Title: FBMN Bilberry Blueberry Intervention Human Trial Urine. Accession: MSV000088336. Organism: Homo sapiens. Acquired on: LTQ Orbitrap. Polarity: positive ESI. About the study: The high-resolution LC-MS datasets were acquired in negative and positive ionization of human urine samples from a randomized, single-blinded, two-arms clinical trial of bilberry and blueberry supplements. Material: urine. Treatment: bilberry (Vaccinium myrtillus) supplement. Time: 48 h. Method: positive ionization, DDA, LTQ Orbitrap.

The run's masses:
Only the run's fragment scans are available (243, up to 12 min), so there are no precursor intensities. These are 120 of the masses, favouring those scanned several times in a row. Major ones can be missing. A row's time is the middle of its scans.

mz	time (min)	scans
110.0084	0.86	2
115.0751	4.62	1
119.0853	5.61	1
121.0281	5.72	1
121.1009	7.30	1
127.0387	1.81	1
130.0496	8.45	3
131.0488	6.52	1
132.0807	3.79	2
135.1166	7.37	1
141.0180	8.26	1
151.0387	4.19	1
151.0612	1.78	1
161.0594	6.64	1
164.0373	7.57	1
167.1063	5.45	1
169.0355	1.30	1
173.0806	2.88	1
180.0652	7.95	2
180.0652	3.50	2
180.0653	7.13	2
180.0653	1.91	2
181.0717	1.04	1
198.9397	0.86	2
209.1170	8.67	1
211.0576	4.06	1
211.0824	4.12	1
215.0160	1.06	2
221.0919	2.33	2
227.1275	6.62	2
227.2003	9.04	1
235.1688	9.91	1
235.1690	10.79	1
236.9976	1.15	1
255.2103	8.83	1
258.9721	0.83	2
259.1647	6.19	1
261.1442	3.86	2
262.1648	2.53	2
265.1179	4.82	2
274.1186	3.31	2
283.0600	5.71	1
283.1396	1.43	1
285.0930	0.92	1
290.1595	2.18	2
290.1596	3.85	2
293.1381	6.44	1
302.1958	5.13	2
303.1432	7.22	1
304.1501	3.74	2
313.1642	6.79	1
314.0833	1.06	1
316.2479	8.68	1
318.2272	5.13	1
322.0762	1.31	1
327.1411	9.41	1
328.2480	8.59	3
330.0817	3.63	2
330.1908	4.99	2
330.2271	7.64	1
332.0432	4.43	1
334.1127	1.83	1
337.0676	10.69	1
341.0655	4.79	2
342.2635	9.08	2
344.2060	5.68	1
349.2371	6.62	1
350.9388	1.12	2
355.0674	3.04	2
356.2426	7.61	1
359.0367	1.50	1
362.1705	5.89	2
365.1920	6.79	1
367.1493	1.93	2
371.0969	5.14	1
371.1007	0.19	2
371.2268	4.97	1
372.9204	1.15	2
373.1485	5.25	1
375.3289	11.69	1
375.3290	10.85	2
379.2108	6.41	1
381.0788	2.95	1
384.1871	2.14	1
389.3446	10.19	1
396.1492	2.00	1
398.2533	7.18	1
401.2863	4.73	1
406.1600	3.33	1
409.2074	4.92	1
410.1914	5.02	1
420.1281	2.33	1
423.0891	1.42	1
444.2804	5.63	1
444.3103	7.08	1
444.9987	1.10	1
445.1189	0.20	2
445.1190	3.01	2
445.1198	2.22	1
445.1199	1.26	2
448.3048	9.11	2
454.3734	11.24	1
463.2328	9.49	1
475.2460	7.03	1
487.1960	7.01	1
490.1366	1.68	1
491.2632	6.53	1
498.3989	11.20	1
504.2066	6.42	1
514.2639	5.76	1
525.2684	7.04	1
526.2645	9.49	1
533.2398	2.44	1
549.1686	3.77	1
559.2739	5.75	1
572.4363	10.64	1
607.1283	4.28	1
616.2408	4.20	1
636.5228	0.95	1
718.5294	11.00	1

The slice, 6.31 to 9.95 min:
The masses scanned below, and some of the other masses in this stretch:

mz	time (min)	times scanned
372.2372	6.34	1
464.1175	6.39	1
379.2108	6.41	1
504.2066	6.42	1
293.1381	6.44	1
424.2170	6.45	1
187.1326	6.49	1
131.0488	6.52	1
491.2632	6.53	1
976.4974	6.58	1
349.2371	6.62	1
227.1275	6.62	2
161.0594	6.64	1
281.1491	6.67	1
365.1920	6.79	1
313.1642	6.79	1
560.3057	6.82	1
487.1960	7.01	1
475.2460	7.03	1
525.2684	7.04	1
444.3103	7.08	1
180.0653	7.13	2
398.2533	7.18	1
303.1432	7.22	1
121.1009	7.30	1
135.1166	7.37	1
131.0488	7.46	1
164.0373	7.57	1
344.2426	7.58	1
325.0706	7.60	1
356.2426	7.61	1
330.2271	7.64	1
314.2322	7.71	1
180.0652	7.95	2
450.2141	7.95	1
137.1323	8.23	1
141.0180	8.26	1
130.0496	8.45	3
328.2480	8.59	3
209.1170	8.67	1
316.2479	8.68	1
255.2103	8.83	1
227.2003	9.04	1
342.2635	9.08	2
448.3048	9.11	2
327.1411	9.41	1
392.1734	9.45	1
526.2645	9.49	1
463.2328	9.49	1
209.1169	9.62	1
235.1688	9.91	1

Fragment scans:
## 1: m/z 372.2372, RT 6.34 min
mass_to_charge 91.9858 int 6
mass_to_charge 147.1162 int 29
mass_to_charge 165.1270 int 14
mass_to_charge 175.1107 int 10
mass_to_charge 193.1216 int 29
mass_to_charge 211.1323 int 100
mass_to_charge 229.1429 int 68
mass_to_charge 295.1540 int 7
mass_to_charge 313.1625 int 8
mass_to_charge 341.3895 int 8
Composition C19H34NO6+; not identified further. Confidence 0.99. Class: Fatty Acyls.

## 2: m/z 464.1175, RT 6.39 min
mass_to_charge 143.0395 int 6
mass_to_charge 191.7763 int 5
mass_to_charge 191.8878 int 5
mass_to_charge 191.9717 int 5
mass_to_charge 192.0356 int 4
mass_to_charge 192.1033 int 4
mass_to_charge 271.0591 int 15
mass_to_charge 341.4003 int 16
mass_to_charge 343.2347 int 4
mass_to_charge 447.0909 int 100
Best ion formula, uncertain: C21H22NO11+. Confidence 0.62.

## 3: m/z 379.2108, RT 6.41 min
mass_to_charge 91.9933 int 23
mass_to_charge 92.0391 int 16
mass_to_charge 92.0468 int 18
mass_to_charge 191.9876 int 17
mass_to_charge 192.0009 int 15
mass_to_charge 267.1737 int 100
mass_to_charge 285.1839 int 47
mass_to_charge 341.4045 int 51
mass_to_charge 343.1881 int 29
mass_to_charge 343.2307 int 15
[M+H]+ of C21H30O6; best candidate, uncertain: 6-beta-Hydroxycortisol, CC12CCC(=O)C=C1C(O)CC1C2C(O)CC2(C)C1CCC2(O)C(=O)CO. Much of the strong signal is not assigned to this ion.

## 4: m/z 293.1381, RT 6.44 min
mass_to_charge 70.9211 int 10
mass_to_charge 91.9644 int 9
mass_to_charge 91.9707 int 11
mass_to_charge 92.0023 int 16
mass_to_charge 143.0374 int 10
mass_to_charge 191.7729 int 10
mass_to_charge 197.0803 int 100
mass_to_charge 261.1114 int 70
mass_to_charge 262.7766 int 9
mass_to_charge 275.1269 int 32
Composition C16H21O5+; not identified further. Confidence 0.98.

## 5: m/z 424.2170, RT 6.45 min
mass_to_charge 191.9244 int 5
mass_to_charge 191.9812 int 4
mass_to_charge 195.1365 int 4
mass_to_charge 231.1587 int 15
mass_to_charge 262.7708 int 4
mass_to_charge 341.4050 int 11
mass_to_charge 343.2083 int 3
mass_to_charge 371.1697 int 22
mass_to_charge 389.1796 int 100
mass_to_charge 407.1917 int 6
Ion C18H34NO10+, likely [M+NH4]+ of C18H30O10; structure open. Confidence 0.91.

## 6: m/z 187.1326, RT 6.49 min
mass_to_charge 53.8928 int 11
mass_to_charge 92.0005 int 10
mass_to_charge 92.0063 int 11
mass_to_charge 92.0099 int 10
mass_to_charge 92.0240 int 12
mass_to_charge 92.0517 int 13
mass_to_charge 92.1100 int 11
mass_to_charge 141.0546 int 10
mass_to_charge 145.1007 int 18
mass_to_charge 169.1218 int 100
Ion C10H19O3+, likely [M+H]+ of C10H18O3; structure open. Confidence 0.90.
Ranked candidates for C10H18O3 [M+H]+:
  10-oxocapric acid, O=CCCCCCCCCC(=O)O: 0.21
  1-hydroxy-7,7-dimethyloctane-4,5-dione, CC(C)(C)CC(=O)C(=O)CCCO: 0.03
  CC12CCC(CC1O)C(C)(CO)O2: 0.03
  not listed: 0.73

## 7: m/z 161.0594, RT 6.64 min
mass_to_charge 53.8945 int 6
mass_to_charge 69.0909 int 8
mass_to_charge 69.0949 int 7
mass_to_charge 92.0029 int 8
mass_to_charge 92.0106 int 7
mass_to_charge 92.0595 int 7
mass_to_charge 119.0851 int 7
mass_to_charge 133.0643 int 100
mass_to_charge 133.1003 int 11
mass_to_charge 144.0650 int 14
Composition C10H9O2+; not identified further. Confidence 0.98.

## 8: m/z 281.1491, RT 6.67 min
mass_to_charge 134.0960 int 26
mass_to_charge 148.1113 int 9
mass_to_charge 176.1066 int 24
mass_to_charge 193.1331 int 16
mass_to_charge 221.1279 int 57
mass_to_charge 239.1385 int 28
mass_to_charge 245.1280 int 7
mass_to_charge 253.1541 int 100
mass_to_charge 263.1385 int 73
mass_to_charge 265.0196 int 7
Formula C14H20N2O4 ([M+H]+), rings plus double bonds: 6. No structure assigned.

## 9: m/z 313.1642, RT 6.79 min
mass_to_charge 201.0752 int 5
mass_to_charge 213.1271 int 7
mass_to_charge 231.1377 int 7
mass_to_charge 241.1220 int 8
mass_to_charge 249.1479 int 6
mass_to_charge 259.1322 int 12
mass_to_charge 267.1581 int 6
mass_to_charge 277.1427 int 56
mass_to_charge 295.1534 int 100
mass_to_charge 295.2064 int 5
Ion C16H25O6+, likely [M+H]+ of C16H24O6; structure open. Confidence 0.87.

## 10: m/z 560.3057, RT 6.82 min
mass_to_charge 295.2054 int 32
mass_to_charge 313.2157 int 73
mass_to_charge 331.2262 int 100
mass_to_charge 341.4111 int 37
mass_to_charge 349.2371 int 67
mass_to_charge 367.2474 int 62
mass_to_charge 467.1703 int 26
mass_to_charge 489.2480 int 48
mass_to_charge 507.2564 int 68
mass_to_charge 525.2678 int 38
Ion C27H46NO11+, likely [M+NH4]+ of C27H42O11; structure open. Confidence 0.95. Class: Steroids and steroid derivatives.
Ranked candidates for C27H42O11 [M+NH4]+:
  Cortolone-3-glucuronide, CC12CC(OC3OC(C(=O)O)C(O)C(O)C3O)CCC1CCC1C2C(=O)CC2(C)C1CCC2(O)C(O)CO: 0.27
  CC12CCC(O)CC1CCC1C2C(O)CC2(C)C1CCC2(O)C(=O)COC1OC(C(=O)O)C(O)C(O)C1O: 0.12
  CC12CCC(OC3OC(C(=O)O)C(O)C(O)C3O)CC1CCC1C2C(=O)CC2(C)C1CCC2(O)C(O)CO: 0.10
  CC12CC(=O)C(OC3OC(C(=O)O)C(O)C(O)C3O)CC1CCC1C2C(O)CC2(C)C1CCC2(O)CCO: 0.03
  not listed: 0.48

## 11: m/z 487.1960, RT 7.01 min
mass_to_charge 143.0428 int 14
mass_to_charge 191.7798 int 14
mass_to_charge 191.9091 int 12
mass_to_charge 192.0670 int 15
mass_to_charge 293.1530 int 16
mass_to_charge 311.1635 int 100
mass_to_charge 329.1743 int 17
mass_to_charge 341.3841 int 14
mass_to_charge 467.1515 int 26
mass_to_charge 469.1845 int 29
Composition C26H31O9+; not identified further. Confidence 0.92.

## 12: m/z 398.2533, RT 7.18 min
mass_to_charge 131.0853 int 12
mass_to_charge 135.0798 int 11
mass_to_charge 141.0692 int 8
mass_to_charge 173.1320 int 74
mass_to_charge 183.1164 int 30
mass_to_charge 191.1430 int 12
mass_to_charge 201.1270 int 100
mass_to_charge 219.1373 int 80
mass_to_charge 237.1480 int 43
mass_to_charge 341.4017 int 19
Composition C21H36NO6+; not identified further. Confidence 0.98. Class: Fatty Acyls.

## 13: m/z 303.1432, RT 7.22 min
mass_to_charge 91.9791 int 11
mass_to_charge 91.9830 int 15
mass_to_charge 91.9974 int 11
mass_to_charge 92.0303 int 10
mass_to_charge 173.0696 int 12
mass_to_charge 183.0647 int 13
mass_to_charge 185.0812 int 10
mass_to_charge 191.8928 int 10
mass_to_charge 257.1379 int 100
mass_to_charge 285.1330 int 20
Best ion formula, uncertain: C14H23O7+. Confidence 0.66.

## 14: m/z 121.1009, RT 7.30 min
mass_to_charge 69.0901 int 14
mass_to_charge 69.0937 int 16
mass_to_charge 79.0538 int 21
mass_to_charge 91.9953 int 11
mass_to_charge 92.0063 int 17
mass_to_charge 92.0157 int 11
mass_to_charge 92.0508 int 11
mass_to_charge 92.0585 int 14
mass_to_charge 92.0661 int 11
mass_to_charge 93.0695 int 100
Composition C9H13+; not identified further. Confidence 0.97.

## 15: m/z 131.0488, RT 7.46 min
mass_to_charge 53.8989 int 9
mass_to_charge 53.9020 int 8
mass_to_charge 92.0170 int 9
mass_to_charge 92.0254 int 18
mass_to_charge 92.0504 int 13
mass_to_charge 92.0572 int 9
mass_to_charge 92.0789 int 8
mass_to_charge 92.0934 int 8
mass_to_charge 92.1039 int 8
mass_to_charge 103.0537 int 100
Best ion formula, uncertain: C9H7O+. Confidence 0.87.

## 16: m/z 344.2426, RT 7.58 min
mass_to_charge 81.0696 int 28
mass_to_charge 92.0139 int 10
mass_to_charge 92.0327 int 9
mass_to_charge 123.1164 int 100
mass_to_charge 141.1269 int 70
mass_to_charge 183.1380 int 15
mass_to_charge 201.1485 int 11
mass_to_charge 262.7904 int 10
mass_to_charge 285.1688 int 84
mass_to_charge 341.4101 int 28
Composition C18H34NO5+; not identified further. Confidence 1.00.

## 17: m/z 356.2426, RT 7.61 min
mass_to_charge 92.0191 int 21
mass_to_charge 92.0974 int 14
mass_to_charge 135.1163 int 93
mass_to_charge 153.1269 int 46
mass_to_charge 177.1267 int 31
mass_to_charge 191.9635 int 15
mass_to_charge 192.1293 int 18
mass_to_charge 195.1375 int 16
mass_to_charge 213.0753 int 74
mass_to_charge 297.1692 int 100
Composition C19H34NO5+; not identified further. Confidence 0.97.

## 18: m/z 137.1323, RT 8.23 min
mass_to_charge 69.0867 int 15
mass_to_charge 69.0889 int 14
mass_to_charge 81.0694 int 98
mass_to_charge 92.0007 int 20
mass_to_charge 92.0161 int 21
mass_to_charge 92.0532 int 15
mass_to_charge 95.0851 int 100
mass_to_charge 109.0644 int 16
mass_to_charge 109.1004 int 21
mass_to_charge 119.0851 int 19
Composition C10H17+; not identified further. Confidence 1.00.
Ranked candidates for C10H16 [M+H]+:
  beta-Phellandrene, C=C1C=CC(C(C)C)CC1: 0.10
  Camphene, C=C1C2CCC(C2)C1(C)C: 0.09
  3-Carene, CC1=CCC2C(C1)C2(C)C: 0.07
  Limonene, C=C(C)C1CC=C(C)CC1: 0.07
  not listed: 0.67

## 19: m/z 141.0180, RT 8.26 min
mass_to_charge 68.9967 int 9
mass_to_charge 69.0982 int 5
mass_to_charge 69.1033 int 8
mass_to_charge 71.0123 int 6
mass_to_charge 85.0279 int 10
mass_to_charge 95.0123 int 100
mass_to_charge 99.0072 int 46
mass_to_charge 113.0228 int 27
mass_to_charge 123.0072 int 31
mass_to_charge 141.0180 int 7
Composition C6H5O4+; not identified further. Confidence 1.00.

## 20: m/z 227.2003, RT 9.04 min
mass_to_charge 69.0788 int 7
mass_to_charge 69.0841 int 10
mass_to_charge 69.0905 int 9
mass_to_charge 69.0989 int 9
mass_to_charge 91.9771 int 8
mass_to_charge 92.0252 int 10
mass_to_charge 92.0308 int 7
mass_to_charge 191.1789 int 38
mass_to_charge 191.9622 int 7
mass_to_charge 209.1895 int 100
Ion C14H27O2+, likely [M+H]+ of C14H26O2; structure open. Confidence 0.83.

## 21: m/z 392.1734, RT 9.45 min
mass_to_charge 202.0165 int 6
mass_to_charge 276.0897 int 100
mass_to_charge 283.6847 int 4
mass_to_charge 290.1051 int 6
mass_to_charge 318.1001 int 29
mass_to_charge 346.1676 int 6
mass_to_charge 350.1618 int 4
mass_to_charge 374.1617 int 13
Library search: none. Ranked ion formulas (unconfirmed): C17H30NO7S+, score 0.71; C20H27ClN3O3+, score 0.29. Top candidate: [M+H]+ of C17H29NO7S. Losses from the precursor: H2O to 374.1617.

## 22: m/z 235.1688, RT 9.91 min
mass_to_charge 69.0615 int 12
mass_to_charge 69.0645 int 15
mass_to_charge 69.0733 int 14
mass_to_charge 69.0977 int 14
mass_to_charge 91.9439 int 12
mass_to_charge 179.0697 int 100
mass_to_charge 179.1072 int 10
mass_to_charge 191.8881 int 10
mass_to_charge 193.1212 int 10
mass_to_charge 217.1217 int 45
Best ion formula, uncertain: C15H23O2+. Much of the strong signal is not assigned to this ion.

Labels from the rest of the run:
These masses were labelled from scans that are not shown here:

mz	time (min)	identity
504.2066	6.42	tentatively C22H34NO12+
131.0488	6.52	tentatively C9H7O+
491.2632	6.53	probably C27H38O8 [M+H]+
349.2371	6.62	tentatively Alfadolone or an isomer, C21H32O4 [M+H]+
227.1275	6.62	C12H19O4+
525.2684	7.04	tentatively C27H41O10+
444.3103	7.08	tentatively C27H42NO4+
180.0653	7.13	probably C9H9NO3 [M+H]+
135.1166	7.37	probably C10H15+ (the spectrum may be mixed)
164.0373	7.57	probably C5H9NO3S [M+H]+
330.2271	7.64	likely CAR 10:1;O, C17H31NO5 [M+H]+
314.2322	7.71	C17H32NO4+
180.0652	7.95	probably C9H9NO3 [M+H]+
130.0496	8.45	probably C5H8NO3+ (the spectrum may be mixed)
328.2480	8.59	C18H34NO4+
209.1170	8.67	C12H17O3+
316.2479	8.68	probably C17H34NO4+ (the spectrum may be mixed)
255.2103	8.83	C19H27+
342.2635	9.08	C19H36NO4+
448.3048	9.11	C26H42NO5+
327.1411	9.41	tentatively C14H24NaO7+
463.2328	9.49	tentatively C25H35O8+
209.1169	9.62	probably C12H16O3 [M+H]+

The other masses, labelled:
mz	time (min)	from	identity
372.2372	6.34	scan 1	C19H34NO6+
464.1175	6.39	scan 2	tentatively C21H22NO11+
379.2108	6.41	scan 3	tentatively 6-beta-Hydroxycortisol, C21H30O6 [M+H]+ (the spectrum may be mixed)
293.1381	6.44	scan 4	C16H21O5+
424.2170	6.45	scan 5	probably C18H30O10 [M+NH4]+
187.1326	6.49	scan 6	probably C10H18O3 [M+H]+
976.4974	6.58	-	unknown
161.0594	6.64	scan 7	C10H9O2+
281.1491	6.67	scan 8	probably C14H20N2O4 [M+H]+
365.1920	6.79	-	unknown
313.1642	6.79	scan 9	probably C16H24O6 [M+H]+
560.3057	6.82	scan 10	probably C27H42O11 [M+NH4]+
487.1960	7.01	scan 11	C26H31O9+
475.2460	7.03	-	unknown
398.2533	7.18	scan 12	C21H36NO6+
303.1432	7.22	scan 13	tentatively C14H23O7+
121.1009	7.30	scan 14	C9H13+
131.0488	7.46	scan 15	tentatively C9H7O+
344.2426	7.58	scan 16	C18H34NO5+
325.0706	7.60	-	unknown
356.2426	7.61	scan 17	C19H34NO5+
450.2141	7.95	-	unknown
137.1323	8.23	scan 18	C10H17+
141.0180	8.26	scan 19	C6H5O4+
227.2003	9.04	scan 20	probably C14H26O2 [M+H]+
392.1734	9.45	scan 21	unknown
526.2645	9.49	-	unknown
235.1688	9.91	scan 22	tentatively C15H23O2+ (the spectrum may be mixed)